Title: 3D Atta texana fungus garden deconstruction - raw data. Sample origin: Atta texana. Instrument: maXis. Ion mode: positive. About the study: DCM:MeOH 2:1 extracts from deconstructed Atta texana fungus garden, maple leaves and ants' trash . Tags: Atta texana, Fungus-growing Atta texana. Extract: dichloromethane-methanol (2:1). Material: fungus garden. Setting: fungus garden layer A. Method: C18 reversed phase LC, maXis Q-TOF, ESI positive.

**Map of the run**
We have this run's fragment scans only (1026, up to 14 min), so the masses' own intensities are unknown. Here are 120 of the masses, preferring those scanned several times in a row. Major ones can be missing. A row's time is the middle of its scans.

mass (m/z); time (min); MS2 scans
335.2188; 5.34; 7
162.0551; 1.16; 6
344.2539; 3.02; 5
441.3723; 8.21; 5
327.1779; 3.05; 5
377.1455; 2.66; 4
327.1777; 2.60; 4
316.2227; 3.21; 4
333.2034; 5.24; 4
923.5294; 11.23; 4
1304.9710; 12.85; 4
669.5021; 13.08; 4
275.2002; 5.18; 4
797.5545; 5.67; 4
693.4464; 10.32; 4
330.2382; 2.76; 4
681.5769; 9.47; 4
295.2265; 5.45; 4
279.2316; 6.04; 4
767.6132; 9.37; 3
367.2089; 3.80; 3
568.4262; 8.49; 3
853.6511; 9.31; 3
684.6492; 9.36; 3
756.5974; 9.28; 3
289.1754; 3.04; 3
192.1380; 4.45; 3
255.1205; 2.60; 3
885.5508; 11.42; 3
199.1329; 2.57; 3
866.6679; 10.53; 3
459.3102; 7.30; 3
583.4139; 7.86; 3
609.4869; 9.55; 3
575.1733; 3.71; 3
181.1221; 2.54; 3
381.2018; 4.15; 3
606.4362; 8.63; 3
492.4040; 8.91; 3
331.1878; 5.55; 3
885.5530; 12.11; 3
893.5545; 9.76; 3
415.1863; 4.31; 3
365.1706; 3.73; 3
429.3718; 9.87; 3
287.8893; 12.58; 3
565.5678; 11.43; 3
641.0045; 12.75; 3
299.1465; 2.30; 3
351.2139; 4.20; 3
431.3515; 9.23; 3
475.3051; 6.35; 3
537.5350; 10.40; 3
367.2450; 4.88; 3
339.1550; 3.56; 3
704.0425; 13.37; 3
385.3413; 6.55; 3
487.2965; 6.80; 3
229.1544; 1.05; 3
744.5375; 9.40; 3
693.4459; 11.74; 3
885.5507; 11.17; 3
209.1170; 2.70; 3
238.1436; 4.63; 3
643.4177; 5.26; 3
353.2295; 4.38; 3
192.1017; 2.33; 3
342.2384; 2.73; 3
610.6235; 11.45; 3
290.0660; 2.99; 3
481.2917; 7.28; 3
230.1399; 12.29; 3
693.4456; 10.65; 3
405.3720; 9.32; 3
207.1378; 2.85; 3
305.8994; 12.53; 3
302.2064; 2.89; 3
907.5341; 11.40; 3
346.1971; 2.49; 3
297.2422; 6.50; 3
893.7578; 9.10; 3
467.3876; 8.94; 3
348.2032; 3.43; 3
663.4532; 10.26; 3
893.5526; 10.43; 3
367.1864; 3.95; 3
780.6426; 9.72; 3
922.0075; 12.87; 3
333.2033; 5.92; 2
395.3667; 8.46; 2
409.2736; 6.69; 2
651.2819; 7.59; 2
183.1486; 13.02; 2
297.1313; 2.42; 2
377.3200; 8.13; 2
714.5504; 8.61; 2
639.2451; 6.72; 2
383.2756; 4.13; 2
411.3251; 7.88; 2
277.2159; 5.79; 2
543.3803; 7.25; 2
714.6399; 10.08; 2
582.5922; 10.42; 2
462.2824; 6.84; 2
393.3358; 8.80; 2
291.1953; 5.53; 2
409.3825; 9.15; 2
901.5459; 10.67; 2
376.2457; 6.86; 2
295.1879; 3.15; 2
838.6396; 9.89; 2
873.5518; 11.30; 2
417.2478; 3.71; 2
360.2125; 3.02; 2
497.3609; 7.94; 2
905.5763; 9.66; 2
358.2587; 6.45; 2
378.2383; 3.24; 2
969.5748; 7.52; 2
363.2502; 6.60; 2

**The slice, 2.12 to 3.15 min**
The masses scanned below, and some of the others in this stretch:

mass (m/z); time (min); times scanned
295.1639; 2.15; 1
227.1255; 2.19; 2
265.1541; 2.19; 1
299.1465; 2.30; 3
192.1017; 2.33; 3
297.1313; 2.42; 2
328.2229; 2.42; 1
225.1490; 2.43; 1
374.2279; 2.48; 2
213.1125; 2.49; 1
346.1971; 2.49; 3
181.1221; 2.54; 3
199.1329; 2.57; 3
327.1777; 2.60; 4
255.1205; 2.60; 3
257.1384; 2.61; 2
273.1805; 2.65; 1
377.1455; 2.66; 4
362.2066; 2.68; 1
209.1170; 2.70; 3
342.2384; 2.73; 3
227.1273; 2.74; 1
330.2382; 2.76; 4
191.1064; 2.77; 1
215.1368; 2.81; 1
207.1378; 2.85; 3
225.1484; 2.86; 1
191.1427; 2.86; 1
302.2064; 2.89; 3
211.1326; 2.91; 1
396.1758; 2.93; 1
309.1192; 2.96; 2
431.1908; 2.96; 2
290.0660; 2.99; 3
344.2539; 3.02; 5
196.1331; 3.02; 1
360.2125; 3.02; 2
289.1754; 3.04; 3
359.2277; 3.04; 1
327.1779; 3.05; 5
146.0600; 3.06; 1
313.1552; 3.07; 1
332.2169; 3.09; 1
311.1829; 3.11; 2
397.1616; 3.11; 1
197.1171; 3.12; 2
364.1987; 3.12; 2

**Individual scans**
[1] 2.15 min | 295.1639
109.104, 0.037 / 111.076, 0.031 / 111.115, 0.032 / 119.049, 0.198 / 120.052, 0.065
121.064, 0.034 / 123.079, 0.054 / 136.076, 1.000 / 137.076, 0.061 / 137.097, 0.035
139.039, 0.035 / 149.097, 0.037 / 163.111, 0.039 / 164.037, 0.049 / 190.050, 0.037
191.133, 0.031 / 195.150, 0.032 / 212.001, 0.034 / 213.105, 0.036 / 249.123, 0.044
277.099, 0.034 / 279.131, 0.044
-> Likely formula C15H22N2O4 ([M+H]+, ion C15H23N2O4+). Confidence 0.93. Likely class: Carboxylic acids and derivatives.
Peak formulas, by exact mass:
  119.049 C8H7O+
  136.076 C8H10NO+
  249.123 C13H17N2O3+ (C2H6O lost)

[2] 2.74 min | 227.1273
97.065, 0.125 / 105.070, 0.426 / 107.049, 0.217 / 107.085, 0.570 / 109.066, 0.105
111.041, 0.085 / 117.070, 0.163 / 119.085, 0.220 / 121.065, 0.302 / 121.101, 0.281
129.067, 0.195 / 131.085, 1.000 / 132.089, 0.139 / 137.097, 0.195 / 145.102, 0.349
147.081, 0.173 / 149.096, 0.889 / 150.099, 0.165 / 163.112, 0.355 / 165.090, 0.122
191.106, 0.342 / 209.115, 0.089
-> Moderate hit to 12-hydroxyjasmonic acid, O=C(O)CC1CCC(=O)C1CC=CCCO; C12H18O4 as [M+H]+. The formula is firmer than the structure. Belongs to Lipids and lipid-like molecules / Fatty Acyls.
Peak formulas, by exact mass:
  97.065 C6H9O+
  105.070 C8H9+
  107.049 C7H7O+
  107.085 C8H11+
  117.070 C9H9+
  119.085 C9H11+
  121.065 C8H9O+
  121.101 C9H13+
  131.085 C10H11+
  137.097 C9H13O+ (C3H6O3 lost)
  145.102 C11H13+
  147.081 C10H11O+
  149.096 C10H13O+ (C2H6O3 lost)
  163.112 C11H15O+ (CH2O2 + H2O lost)
  165.090 C10H13O2+ (C2H6O2 lost)
  191.106 C12H15O2+ (2 H2O lost)

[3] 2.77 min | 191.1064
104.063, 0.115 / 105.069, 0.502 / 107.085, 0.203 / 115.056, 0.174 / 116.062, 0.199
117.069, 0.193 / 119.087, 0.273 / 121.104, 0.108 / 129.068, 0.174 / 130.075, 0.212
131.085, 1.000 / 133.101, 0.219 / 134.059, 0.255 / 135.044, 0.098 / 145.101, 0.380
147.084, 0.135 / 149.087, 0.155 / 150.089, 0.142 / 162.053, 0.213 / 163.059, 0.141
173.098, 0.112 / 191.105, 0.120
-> Elutes with scan 2, and the two masses fit one molecule, C12H18O4, as [M+H]+ there and [M+H-2H2O]+ here. The ion is then C12H15O2+.
Chance of each structure for C12H14O2 [M+H]+:
  Ligustilide, CCCC=C1OC(=O)C2=C1CCC=C2 46%
  4,8a-dimethyl-7,8-dihydro-1H-naphthalene-2,6-dione, CC1=CC(=O)CC2(C)CCC(=O)C=C12 5%
  something else 49%
Peak formulas, by exact mass:
  104.063 C8H8+•
  105.069 C8H9+ (C4H6O2 lost)
  107.085 C8H11+ (C4H4O2 lost)
  116.062 C9H8+•
  117.069 C9H9+ (C3H6O2 lost)
  131.085 C10H11+ (C2H4O2 lost)
  135.044 C8H7O2+ (C4H8 lost)
  145.101 C11H13+ (CH2O2 lost)
  191.105 precursor

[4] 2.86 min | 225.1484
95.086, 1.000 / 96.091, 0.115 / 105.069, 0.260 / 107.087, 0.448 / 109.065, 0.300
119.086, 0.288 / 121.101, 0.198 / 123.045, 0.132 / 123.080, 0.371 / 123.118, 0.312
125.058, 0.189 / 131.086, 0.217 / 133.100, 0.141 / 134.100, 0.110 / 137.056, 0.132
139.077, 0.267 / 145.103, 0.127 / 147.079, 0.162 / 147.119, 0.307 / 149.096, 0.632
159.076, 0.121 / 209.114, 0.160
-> The ion is C13H21O3+. This ion alone may not settle the call. Confidence 0.97.
Peak formulas, by exact mass:
  95.086 C7H11+
  105.069 C8H9+
  109.065 C7H9O+
  119.086 C9H11+
  121.101 C9H13+
  123.045 C7H7O2+
  123.080 C8H11O+
  149.096 C10H13O+ (C3H8O2 lost)

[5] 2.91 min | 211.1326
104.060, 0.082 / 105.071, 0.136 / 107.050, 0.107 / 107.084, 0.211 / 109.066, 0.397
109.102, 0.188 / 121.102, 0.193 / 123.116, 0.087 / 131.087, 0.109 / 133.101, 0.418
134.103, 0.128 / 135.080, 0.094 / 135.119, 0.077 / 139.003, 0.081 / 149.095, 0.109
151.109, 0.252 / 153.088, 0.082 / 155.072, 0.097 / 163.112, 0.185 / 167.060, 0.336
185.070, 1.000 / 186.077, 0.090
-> The ion is C12H19O3+.

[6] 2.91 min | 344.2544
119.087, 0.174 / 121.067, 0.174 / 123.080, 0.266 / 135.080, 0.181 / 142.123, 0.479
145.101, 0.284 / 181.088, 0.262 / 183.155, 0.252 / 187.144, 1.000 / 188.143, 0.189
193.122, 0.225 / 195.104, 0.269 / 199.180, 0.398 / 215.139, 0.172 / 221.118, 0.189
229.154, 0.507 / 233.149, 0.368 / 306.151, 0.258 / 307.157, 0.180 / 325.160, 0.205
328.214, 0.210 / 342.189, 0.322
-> Best ion formula, uncertain: C17H34N3O4+. A better scan would help confirm this. Confidence 0.73.
Chance of each structure for C17H33N3O4 [M+H]+:
  Val-Ile-Ile, CCC(C)C(NC(=O)C(NC(=O)C(N)C(C)C)C(C)CC)C(=O)O 23%
  Val-Leu-Ile, CCC(C)C(NC(=O)C(CC(C)C)NC(=O)C(N)C(C)C)C(=O)O 9%
  Val-Ile-Leu, CCC(C)C(NC(=O)C(N)C(C)C)C(=O)NC(CC(C)C)C(=O)O 3%
  something else 65%
Peak formulas, by exact mass:
  123.080 C8H11O+
  135.080 C9H11O+
  142.123 C8H16NO+
  145.101 C11H13+
  181.088 C13H11N+•
  187.144 C9H19N2O2+
  188.143 C13H18N+
  199.180 C11H23N2O+
  215.139 C10H19N2O3+
  229.154 C11H21N2O3+
  233.149 C10H21N2O4+

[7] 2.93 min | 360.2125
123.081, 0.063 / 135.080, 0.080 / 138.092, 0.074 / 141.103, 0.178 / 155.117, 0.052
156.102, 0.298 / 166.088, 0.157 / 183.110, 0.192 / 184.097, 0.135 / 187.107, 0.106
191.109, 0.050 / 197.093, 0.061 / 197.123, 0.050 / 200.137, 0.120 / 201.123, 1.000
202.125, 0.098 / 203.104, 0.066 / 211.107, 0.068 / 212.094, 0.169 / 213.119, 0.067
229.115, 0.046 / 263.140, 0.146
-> Likely formula C16H29N3O6 ([M+H]+, ion C16H30N3O6+). Confidence 0.71.
Peak formulas, by exact mass:
  123.081 C8H11O+
  135.080 C9H11O+
  138.092 C8H12NO+
  141.103 C7H13N2O+
  155.117 C8H15N2O+
  156.102 C8H14NO2+
  184.097 C9H14NO3+
  187.107 C8H15N2O3+
  197.093 C9H13N2O3+
  201.123 C9H17N2O3+
  211.107 C10H15N2O3+
  212.094 C13H12N2O+•

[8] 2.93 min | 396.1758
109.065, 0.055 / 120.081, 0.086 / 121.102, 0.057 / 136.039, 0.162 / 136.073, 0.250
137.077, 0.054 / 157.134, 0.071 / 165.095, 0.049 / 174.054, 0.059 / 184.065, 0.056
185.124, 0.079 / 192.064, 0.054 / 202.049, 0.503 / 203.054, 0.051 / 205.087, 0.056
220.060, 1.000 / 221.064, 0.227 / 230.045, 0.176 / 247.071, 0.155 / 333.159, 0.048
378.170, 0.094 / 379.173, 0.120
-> By mass alone: 157.134 C8H17N2O+, 120.081 C8H10N+, 109.065 C7H9O+. No formula scored well. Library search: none.

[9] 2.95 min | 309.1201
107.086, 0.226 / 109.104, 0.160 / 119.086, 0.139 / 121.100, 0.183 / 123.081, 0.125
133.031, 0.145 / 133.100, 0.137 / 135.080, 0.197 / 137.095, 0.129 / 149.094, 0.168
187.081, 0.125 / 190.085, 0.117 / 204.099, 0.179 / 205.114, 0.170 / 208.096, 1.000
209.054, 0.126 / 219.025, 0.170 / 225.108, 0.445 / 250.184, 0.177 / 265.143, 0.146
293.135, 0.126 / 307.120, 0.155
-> By mass alone: 123.081 C8H11O+, 107.086 C8H11+. No formula scored well. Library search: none.

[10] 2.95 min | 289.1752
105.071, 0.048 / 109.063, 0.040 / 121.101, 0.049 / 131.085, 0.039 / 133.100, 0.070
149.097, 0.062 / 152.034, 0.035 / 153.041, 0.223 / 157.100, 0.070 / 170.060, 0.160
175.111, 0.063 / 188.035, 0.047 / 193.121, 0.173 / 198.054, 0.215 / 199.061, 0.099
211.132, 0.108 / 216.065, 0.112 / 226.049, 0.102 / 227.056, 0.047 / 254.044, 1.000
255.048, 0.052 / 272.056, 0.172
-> Best ion formula, uncertain: C13H25N2O5+. The call may need more than this one scan. Some main peaks are unassigned, so the spectrum may be mixed.

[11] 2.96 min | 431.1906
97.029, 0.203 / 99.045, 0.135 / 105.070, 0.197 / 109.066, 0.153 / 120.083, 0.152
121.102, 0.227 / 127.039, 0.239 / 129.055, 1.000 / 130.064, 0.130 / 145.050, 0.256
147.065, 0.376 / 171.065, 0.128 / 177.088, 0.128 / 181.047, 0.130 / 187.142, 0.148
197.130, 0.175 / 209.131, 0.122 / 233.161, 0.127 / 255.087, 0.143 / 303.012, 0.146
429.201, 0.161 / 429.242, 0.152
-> The ion is C20H31O10+. Confidence 0.91.
Peak formulas, by exact mass:
  97.029 C5H5O2+
  99.045 C5H7O2+
  105.070 C8H9+
  109.066 C7H9O+
  127.039 C6H7O3+
  129.055 C6H9O3+
  145.050 C6H9O4+
  147.065 C6H11O4+
  171.065 C8H11O4+
  255.087 C12H15O6+

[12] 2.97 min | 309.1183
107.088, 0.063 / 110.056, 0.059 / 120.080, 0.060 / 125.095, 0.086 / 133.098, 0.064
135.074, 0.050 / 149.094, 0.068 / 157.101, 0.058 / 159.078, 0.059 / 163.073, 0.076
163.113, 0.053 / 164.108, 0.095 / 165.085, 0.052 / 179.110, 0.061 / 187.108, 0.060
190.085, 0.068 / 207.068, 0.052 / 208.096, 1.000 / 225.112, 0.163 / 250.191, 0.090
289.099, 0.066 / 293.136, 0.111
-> By mass alone: 120.080 C8H10N+. Formula candidates: C13H17N4O5+, score 0.12. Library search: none.

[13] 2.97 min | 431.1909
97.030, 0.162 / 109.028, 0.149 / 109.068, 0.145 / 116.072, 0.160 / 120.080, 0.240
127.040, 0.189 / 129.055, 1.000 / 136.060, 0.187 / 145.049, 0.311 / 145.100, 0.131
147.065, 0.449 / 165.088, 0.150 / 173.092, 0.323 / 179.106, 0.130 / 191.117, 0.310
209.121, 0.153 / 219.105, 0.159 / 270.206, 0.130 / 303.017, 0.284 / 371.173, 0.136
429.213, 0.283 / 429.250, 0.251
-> By mass alone: 173.092 C7H13N2O3+, 129.055 C6H9O3+. No formula scored well. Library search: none.

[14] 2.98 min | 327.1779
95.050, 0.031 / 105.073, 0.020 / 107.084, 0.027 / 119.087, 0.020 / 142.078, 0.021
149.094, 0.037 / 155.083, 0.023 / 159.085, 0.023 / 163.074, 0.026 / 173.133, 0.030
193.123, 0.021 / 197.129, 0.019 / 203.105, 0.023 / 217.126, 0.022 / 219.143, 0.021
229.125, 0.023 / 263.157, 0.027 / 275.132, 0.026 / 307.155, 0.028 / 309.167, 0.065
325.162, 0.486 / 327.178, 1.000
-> Neutral losses: H2O to 309.167. By mass alone: 173.133 C13H17+. No formula scored well. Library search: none.

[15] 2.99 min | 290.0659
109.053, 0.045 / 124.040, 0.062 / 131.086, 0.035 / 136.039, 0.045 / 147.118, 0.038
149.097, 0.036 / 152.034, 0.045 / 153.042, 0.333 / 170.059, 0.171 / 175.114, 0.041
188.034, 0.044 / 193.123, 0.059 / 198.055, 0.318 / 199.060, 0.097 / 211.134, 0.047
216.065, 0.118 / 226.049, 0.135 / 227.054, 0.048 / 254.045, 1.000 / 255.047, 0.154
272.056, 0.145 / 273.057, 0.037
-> Likely formula C14H11NO6 ([M+H]+, ion C14H12NO6+). Confidence 0.98. Likely class: Benzene and substituted derivatives.
Chance of each structure for C14H11NO6 [M+H]+:
  5-(3-carboxy-4-hydroxyanilino)-2-hydroxybenzoic acid, O=C(O)c1cc(Nc2ccc(O)c(C(=O)O)c2)ccc1O 18%
  something else 82%
Peak formulas, by exact mass:
  124.040 C6H6NO2+
  136.039 C7H6NO2+
  152.034 C7H6NO3+
  153.042 C7H7NO3+•
  170.059 C11H8NO+
  188.034 C10H6NO3+
  198.055 C12H8NO2+ (C2H4O4 lost)
  216.065 C12H10NO3+ (C2H2O3 lost)
  226.049 C13H8NO3+ (CH2O2 + H2O lost)
  254.045 C14H8NO4+ (2 H2O lost)
  272.056 C14H10NO5+ (H2O lost)

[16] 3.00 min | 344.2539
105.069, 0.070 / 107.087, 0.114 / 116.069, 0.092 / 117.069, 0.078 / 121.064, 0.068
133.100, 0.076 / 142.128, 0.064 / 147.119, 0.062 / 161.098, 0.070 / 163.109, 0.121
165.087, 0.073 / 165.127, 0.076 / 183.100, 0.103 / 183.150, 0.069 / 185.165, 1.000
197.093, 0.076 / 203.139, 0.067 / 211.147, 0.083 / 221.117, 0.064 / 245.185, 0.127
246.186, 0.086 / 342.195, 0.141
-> Likely formula C17H33N3O4 ([M+H]+, ion C17H34N3O4+). Confidence 0.79.
Chance of each structure for C17H33N3O4 [M+H]+:
  Val-Ile-Ile, CCC(C)C(NC(=O)C(NC(=O)C(N)C(C)C)C(C)CC)C(=O)O 29%
  Val-Leu-Ile, CCC(C)C(NC(=O)C(CC(C)C)NC(=O)C(N)C(C)C)C(=O)O 14%
  Val-Ile-Leu, CCC(C)C(NC(=O)C(N)C(C)C)C(=O)NC(CC(C)C)C(=O)O 6%
  Val-Leu-Leu, CC(C)CC(NC(=O)C(CC(C)C)NC(=O)C(N)C(C)C)C(=O)O 3%
  something else 48%
Peak formulas, by exact mass:
  105.069 C8H9+
  117.069 C9H9+
  121.064 C8H9O+
  165.087 C5H13N2O4+
  165.127 C11H17O+
  183.150 C10H19N2O+
  185.165 C10H21N2O+
  203.139 C9H19N2O3+
  245.185 C12H25N2O3+ (C5H9NO lost)
  246.186 C16H24NO+

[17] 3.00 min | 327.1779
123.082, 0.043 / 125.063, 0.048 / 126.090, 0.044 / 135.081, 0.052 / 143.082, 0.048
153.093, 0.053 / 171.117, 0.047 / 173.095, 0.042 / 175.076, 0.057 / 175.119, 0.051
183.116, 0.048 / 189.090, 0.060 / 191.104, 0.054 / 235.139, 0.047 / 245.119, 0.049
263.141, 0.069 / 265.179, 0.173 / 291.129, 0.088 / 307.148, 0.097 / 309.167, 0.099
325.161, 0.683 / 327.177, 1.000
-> Neutral losses: H2O to 309.167. By mass alone: 171.117 C13H15+. No formula scored well. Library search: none.

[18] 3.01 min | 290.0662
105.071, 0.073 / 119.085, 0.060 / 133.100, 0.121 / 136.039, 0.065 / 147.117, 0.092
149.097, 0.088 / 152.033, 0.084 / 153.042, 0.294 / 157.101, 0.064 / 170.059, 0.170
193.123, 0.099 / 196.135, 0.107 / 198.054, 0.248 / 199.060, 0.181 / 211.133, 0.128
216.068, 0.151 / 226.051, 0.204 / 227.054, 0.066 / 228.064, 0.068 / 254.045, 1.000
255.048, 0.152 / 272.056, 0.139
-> Neutral losses: H2O to 272.056, 2 H2O to 254.045, CH2O2 + H2O to 226.051. No formula scored well. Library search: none.

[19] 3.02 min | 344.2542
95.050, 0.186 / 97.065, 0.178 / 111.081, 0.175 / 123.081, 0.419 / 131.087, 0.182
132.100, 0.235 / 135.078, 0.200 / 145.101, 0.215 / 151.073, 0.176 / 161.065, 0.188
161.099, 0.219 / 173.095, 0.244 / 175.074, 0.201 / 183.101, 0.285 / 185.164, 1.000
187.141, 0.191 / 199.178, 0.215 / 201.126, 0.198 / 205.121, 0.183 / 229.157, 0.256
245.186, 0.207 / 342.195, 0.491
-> Best ion formula, uncertain: C17H34N3O4+. A better scan would help confirm this.

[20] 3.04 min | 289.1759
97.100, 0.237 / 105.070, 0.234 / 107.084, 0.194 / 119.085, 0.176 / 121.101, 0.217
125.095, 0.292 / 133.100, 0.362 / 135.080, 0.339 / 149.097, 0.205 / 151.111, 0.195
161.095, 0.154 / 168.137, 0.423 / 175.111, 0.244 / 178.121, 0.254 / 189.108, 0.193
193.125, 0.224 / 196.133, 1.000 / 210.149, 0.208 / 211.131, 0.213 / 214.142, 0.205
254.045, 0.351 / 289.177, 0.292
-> By mass alone: 121.101 C9H13+, 119.085 C9H11+, 105.070 C8H9+, 97.100 C7H13+. No formula scored well. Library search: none.

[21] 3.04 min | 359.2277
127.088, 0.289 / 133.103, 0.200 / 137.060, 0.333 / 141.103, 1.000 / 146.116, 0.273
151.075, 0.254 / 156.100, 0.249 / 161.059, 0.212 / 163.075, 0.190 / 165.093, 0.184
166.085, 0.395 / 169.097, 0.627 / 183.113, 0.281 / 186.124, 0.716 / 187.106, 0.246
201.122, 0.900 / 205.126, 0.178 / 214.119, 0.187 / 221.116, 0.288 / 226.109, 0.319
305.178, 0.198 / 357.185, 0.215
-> By mass alone: 137.060 C8H9O2+. No formula scored well. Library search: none.

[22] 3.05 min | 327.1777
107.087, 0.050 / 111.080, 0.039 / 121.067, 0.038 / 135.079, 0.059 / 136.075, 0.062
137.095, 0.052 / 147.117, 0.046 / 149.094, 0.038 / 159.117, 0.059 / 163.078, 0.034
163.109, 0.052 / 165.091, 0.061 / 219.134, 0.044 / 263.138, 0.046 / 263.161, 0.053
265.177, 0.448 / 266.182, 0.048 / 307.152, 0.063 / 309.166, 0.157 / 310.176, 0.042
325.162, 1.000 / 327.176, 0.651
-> By mass alone: 159.117 C12H15+. Formula candidates: C15H28NaO6+, score 0.21. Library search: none.

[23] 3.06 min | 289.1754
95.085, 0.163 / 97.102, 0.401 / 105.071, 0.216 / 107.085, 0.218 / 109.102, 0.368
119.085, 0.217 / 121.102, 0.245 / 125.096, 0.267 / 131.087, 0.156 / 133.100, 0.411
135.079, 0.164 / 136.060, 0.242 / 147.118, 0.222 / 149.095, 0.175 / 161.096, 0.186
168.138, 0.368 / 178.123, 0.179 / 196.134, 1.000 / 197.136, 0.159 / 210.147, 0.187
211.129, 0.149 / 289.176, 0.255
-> Best ion formula, uncertain: C13H25N2O5+. The call may need more than this one scan. Confidence 0.54.
Peak formulas, by exact mass:
  95.085 C7H11+
  97.102 C7H13+
  107.085 C8H11+
  109.102 C8H13+
  119.085 C9H11+
  121.102 C9H13+
  125.096 C8H13O+
  136.060 C4H10NO4+
  149.095 C10H13O+
  161.096 C11H13O+
  168.138 C10H18NO+
  178.123 C11H16NO+
  196.134 C11H18NO2+ (C2H7NO3 lost)
  211.129 C7H19N2O5+ (C6H6 lost)
  289.176 precursor

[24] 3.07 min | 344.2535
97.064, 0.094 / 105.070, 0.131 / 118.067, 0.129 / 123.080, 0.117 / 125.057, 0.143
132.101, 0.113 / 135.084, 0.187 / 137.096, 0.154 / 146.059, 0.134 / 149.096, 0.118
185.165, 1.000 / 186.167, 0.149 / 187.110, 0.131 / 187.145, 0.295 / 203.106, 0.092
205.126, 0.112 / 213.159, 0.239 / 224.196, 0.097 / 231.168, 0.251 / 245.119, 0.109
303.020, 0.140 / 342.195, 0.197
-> Best ion formula, uncertain: C17H34N3O4+. A better scan would help confirm this. Confidence 0.74.
Chance of each structure for C17H33N3O4 [M+H]+:
  Val-Ile-Ile, CCC(C)C(NC(=O)C(NC(=O)C(N)C(C)C)C(C)CC)C(=O)O 23%
  Val-Leu-Ile, CCC(C)C(NC(=O)C(CC(C)C)NC(=O)C(N)C(C)C)C(=O)O 9%
  Val-Ile-Leu, CCC(C)C(NC(=O)C(N)C(C)C)C(=O)NC(CC(C)C)C(=O)O 3%
  something else 65%
Peak formulas, by exact mass:
  97.064 C6H9O+
  105.070 C8H9+
  123.080 C8H11O+
  132.101 C6H14NO2+
  137.096 C9H13O+
  146.059 C9H8NO+
  149.096 C10H13O+
  185.165 C10H21N2O+
  187.110 C11H13N3+•
  187.145 C9H19N2O2+
  213.159 C11H21N2O2+

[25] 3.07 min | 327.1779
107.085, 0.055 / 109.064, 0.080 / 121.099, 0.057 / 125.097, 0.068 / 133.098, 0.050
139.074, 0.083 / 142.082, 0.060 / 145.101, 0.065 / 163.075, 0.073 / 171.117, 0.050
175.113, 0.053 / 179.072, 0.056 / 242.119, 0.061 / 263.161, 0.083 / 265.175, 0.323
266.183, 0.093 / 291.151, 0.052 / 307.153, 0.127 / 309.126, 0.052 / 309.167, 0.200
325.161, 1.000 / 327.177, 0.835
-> Neutral losses: H2O to 309.167. By mass alone: 171.117 C13H15+, 145.101 C11H13+, 125.097 C8H13O+, 107.085 C8H11+. No formula scored well. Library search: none.

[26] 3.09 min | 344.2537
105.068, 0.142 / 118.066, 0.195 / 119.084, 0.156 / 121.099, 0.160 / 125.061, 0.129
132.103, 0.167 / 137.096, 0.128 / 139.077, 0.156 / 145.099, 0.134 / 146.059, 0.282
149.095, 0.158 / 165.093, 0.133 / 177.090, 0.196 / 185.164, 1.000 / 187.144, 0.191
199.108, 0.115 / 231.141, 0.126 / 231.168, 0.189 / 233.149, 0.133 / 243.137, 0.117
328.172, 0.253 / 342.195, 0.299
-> Likely formula C17H33N3O4 ([M+H]+, ion C17H34N3O4+). A better scan would help confirm this. Confidence 0.70.
Chance of each structure for C17H33N3O4 [M+H]+:
  Val-Ile-Ile, CCC(C)C(NC(=O)C(NC(=O)C(N)C(C)C)C(C)CC)C(=O)O 23%
  Val-Leu-Ile, CCC(C)C(NC(=O)C(CC(C)C)NC(=O)C(N)C(C)C)C(=O)O 9%
  Val-Ile-Leu, CCC(C)C(NC(=O)C(N)C(C)C)C(=O)NC(CC(C)C)C(=O)O 3%
  something else 65%
Peak formulas, by exact mass:
  125.061 C7H9O2+
  137.096 C9H13O+
  146.059 C9H8NO+
  149.095 C8H11N3+•
  177.090 C11H13O2+
  185.164 C10H21N2O+
  187.144 C9H19N2O2+
  199.108 C9H15N2O3+
  233.149 C10H21N2O4+

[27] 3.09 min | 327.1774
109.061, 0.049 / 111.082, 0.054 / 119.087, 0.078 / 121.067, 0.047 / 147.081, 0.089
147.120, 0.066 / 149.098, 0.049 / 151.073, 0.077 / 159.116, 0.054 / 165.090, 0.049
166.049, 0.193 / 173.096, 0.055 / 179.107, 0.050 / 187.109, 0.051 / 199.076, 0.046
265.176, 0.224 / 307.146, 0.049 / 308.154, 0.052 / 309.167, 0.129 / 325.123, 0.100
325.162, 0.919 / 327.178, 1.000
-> Neutral losses: H2O to 309.167. No formula scored well. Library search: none.

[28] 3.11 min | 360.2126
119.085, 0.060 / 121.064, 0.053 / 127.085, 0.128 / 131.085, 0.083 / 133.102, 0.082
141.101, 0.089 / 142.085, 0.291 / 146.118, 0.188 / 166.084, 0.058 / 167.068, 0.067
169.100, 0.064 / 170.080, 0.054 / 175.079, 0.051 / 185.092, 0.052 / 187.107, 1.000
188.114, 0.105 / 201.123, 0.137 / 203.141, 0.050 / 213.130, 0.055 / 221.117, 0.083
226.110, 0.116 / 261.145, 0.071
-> Best ion formula, uncertain: C16H30N3O6+. Confidence 0.63.
Peak formulas, by exact mass:
  119.085 C9H11+
  121.064 C8H9O+
  131.085 C10H11+
  185.092 C8H13N2O3+
  187.107 C8H15N2O3+
  201.123 C9H17N2O3+
  221.117 C13H17O3+
  226.110 C14H14N2O+•
  261.145 C11H21N2O5+ (C5H9NO lost)

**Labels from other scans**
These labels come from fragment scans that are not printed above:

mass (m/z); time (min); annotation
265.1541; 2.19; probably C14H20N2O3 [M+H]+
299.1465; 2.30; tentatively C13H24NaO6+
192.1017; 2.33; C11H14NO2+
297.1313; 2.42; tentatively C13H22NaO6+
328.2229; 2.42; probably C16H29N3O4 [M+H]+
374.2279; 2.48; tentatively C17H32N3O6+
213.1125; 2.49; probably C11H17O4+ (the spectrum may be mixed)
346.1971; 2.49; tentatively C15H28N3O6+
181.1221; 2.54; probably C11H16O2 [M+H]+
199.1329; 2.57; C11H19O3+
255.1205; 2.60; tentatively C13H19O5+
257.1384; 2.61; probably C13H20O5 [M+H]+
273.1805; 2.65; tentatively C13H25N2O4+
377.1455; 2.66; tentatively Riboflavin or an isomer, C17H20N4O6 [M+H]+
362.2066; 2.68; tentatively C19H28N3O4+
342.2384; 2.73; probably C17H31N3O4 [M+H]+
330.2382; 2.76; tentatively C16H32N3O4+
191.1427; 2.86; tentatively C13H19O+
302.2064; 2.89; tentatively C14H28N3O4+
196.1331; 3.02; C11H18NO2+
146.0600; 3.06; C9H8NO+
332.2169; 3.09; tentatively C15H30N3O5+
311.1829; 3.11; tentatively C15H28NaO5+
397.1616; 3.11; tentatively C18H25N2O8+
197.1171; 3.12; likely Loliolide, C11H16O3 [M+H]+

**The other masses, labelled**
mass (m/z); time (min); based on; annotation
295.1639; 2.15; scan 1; probably C15H22N2O4 [M+H]+
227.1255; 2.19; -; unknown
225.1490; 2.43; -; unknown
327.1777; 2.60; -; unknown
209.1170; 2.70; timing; probably [M+H-H2O]+ of the molecule that gives 227.1273 (tentatively 12-hydroxyjasmonic acid or an isomer)
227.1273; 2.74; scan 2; tentatively 12-hydroxyjasmonic acid or an isomer, C12H18O4 [M+H]+
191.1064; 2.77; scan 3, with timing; probably [M+H-2H2O]+ of the molecule that gives 227.1273 (tentatively 12-hydroxyjasmonic acid or an isomer)
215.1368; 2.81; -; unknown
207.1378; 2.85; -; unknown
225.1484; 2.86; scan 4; probably C13H21O3+
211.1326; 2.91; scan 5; probably C12H19O3+
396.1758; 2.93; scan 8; unknown
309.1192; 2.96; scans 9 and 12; unknown
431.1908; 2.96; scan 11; C20H31O10+
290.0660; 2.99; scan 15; probably C14H11NO6 [M+H]+
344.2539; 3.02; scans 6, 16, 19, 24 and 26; probably C17H33N3O4 [M+H]+
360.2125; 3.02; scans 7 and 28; probably C16H29N3O6 [M+H]+
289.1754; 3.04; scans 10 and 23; tentatively C13H25N2O5+ (the spectrum may be mixed)
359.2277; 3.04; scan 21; unknown
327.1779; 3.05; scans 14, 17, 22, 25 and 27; unknown
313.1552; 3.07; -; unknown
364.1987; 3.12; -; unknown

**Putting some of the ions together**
- At 2.74 min, 3 masses probably come from one molecule, tentatively 12-hydroxyjasmonic acid or an isomer (C12H18O4): 227.1273 [M+H]+, 209.1170 [M+H-H2O]+ and 191.1064 [M+H-2H2O]+.